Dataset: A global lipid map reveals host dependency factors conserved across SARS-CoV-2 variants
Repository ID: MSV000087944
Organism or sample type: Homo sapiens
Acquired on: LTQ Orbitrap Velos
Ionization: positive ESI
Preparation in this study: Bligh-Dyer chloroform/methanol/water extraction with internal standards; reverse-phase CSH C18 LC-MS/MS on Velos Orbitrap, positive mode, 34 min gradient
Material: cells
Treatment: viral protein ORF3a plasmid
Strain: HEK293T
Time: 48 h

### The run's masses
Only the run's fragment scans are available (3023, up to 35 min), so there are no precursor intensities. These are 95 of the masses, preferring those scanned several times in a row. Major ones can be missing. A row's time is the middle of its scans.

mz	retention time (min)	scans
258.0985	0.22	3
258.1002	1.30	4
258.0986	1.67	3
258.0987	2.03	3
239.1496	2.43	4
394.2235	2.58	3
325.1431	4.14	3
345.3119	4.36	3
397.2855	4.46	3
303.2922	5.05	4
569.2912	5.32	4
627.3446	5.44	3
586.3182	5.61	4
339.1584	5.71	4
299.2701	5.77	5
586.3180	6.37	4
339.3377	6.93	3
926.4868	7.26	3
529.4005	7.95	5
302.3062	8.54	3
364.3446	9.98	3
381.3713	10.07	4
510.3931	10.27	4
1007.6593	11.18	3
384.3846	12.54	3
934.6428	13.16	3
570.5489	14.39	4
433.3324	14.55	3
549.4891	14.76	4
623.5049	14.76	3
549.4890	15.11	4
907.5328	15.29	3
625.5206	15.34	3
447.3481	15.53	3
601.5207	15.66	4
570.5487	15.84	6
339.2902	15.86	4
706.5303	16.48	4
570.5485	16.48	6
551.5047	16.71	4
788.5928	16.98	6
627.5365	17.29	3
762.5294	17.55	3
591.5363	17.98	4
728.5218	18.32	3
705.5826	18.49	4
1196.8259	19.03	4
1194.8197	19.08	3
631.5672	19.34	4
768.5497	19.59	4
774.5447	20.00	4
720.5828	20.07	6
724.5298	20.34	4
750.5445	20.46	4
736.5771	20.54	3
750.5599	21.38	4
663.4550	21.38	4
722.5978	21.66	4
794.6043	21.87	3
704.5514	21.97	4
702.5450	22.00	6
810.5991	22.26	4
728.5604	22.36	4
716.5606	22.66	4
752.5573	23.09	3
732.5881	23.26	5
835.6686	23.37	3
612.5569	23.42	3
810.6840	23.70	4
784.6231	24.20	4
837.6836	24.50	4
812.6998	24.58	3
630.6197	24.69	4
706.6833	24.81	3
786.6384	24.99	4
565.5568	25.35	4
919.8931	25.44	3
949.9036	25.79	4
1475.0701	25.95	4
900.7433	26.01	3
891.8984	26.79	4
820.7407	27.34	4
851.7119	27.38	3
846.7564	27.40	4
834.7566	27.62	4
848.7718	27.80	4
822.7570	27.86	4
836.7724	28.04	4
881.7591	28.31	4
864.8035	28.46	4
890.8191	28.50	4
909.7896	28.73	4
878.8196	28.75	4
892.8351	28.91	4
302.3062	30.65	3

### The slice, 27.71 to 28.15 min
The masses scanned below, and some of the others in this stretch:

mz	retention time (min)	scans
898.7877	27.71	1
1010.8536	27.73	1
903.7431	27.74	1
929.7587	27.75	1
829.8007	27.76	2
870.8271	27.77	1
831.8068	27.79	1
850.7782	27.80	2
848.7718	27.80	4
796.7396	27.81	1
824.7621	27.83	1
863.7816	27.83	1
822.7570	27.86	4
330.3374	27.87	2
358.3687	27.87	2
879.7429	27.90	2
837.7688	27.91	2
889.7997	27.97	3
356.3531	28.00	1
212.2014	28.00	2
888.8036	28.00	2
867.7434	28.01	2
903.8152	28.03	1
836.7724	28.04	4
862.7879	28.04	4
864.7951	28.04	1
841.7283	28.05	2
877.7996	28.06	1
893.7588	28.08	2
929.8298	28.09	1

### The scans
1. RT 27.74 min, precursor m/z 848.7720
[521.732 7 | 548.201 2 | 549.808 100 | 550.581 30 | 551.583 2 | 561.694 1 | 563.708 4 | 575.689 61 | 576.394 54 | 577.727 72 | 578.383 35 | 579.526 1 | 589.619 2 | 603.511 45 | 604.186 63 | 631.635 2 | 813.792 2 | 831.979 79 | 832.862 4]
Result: Tentative composition C53H102NO6+. Some main peaks are unassigned, so the spectrum may be mixed.

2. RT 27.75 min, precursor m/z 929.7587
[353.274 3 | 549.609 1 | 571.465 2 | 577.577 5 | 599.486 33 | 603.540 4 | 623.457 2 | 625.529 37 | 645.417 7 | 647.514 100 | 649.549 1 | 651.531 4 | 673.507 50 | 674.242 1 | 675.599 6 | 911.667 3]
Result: Composition C59H102NaO6+; not identified further. This scan alone may not settle the call.

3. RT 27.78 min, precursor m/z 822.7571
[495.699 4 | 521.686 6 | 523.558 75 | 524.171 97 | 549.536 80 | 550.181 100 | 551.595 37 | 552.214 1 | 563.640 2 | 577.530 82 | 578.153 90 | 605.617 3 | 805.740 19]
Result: Tentative composition C51H100NO6+.

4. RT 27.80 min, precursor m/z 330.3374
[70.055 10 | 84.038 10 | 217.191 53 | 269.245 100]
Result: Composition C20H44NO2+; not identified further. Some main peaks are unassigned, so the spectrum may be mixed.

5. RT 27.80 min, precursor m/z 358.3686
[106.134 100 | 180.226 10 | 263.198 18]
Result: Composition C22H48NO2+; not identified further.

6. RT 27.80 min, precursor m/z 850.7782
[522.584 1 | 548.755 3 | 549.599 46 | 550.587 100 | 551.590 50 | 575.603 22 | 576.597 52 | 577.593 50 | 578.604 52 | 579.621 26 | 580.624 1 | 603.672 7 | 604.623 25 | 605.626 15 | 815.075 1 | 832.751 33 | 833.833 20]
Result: Tentative composition C53H102NO6+. What was isolated is the M+2 isotope of that ion.

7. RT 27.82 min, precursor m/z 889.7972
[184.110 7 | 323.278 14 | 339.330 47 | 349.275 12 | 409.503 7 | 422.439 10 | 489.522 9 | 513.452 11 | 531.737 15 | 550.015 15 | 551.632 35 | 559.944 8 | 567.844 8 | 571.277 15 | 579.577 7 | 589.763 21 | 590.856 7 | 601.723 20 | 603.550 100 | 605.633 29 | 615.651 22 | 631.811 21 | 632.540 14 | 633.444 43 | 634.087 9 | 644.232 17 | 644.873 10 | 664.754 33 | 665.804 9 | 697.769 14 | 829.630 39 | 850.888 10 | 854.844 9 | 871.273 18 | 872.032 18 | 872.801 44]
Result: Tentative composition C55H105N2O6+. Another ion of the same compound would help confirm this.

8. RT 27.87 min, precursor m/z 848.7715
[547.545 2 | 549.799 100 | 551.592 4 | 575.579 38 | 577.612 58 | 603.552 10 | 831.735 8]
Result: Tentative composition C53H102NO6+. Some main peaks are unassigned, so the spectrum may be mixed.

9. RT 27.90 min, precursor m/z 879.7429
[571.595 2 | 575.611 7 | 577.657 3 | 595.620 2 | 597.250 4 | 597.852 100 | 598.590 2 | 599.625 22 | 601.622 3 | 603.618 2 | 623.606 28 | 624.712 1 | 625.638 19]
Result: Composition C55H100NaO6+; not identified further. This scan alone may not settle the call.

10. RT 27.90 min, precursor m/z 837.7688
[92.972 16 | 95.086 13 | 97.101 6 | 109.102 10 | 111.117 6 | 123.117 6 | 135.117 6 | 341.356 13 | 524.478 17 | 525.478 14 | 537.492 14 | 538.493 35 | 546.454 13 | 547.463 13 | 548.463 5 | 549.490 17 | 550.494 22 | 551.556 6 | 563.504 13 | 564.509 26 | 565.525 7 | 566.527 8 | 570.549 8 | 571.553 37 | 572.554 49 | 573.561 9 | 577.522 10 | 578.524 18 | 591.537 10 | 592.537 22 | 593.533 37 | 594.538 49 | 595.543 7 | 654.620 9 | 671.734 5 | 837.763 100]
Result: Tentative composition C51H101N2O6+. Another ion of the same compound would help confirm this.

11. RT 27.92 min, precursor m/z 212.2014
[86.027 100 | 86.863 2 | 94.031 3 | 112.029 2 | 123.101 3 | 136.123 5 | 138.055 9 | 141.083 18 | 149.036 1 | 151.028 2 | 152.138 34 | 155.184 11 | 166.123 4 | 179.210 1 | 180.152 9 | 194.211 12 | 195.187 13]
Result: Tentative composition C13H26NO+. Some main peaks are unassigned, so the spectrum may be mixed.

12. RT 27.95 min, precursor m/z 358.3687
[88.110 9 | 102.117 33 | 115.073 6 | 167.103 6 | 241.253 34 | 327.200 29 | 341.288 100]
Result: Composition C22H48NO2+; not identified further. Some main peaks are unassigned, so the spectrum may be mixed.

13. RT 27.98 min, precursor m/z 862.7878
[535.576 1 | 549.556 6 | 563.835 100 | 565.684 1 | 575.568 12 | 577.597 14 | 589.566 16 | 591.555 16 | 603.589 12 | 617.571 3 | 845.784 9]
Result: Tentative composition C54H104NO6+. This scan alone may not settle the call. Some main peaks are unassigned, so the spectrum may be mixed.

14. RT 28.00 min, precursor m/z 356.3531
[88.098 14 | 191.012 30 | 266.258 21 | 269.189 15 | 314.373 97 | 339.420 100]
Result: Composition C22H46NO2+; not identified further. Some main peaks are unassigned, so the spectrum may be mixed.

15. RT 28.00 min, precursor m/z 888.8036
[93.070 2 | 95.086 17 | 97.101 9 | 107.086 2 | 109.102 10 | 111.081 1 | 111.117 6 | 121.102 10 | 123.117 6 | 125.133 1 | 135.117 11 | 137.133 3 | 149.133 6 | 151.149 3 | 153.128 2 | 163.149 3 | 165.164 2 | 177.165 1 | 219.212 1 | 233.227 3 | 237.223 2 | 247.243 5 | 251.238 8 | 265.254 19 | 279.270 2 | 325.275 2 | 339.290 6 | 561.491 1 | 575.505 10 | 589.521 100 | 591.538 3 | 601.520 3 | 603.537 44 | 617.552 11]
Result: Lipid: TG 53:3 (C56H102O6, [M+NH4]+).
Fragment ions: 95.086: C7H11+; 97.101: C7H13+; 109.102: C8H13+; 111.117: C8H15+; 121.102: C9H13+; 123.117: C9H15+; 135.117: C10H15+; 149.133: C11H17+; 247.243: C18H31+; 251.238: C17H31O+; 265.254: C18H33O+; 339.290: C21H39O3+; 575.505: C37H67O4+; 589.521: C38H69O4+; 603.537: C39H71O4+; 617.552: C40H73O4+

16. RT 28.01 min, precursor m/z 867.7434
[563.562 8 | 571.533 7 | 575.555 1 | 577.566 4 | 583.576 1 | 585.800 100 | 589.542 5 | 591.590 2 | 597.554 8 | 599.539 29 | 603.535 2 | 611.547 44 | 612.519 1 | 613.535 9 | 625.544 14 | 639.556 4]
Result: Composition C54H100NaO6+; not identified further. This scan alone may not settle the call. Some main peaks are unassigned, so the spectrum may be mixed.

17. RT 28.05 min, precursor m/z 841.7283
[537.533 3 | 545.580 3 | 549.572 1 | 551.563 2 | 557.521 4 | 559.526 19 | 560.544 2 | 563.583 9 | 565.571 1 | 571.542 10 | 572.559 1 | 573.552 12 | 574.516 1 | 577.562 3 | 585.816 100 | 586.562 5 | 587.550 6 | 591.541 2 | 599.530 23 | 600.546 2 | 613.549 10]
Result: Composition C52H98NaO6+; not identified further. This scan alone may not settle the call. Some main peaks are unassigned, so the spectrum may be mixed.

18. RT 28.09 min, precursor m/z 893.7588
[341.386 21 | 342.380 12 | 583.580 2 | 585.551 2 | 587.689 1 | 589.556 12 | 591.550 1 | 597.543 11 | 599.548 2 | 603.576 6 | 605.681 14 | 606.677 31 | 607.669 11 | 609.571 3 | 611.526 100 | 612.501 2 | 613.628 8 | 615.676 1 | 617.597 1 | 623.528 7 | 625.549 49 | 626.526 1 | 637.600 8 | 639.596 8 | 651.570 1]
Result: Comes out with scan 15, and the two masses fit one molecule, C56H102O6, as [M+NH4]+ there and [M+Na]+ here. The ion is then C56H102NaO6+.

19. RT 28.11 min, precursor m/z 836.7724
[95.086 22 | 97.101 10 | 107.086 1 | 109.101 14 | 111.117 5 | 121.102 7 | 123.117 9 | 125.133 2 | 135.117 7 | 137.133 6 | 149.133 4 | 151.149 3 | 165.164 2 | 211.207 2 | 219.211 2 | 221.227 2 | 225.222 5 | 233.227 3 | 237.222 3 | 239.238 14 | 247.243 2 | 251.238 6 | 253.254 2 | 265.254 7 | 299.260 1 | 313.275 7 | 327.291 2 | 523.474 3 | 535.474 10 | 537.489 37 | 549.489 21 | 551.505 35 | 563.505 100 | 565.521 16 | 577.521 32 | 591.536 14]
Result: Level 3: TG 49:1 | C52H98O6 | [M+NH4]+.
Fragment ions: 95.086: C7H11+; 97.101: C7H13+; 109.101: C8H13+; 111.117: C8H15+; 121.102: C9H13+; 123.117: C9H15+; 135.117: C10H15+; 137.133: C10H17+; 225.222: C15H29O+; 239.238: C16H31O+; 251.238: C17H31O+; 265.254: C18H33O+; 313.275: C19H37O3+; 535.474: C34H63O4+; 537.489: C34H65O4+; 549.489: C35H65O4+; 551.505: C35H67O4+; 563.505: C36H67O4+; 565.521: C36H69O4+; 577.521: C37H69O4+; 591.536: C38H71O4+

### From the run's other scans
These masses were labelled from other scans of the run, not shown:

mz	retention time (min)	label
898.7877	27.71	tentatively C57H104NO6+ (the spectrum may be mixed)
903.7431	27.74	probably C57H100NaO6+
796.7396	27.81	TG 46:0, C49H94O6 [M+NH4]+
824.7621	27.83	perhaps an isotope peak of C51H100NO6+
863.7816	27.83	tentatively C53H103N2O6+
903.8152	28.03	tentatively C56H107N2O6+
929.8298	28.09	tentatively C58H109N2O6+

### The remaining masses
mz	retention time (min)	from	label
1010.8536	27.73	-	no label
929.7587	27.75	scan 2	probably C59H102NaO6+
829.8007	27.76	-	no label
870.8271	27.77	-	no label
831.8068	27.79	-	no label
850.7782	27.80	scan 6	perhaps an isotope peak of C53H102NO6+
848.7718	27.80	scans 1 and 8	tentatively C53H102NO6+ (the spectrum may be mixed)
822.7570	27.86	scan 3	tentatively C51H100NO6+
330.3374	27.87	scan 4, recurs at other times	probably C20H44NO2+ (the spectrum may be mixed) (perhaps background, or a peak's tail)
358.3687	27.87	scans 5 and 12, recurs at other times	probably C22H48NO2+ (perhaps background, or a peak's tail)
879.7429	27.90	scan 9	probably C55H100NaO6+
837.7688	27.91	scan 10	tentatively C51H101N2O6+
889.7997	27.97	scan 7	tentatively C55H105N2O6+
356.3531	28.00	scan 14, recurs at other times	probably C22H46NO2+ (the spectrum may be mixed) (perhaps background, or a peak's tail)
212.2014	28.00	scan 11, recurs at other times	tentatively C13H26NO+ (the spectrum may be mixed) (perhaps background, or a peak's tail)
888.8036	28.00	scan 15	TG 53:3, C56H102O6 [M+NH4]+
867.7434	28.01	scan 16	probably C54H100NaO6+ (the spectrum may be mixed)
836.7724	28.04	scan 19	TG 49:1, C52H98O6 [M+NH4]+
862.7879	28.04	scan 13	tentatively C54H104NO6+ (the spectrum may be mixed)
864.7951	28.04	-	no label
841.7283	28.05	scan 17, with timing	probably [M+Na]+ of the molecule that gives 836.7724 (TG 49:1)
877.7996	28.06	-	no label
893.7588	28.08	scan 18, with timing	probably [M+Na]+ of the molecule that gives 888.8036 (TG 53:3)

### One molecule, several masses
- At 28.00 min, 2 masses probably come from one molecule, TG 53:3 (C56H102O6): 888.8036 [M+NH4]+ and 893.7588 [M+Na]+.
- At 28.04 min, 2 masses probably come from one molecule, TG 49:1 (C52H98O6): 836.7724 [M+NH4]+ and 841.7283 [M+Na]+.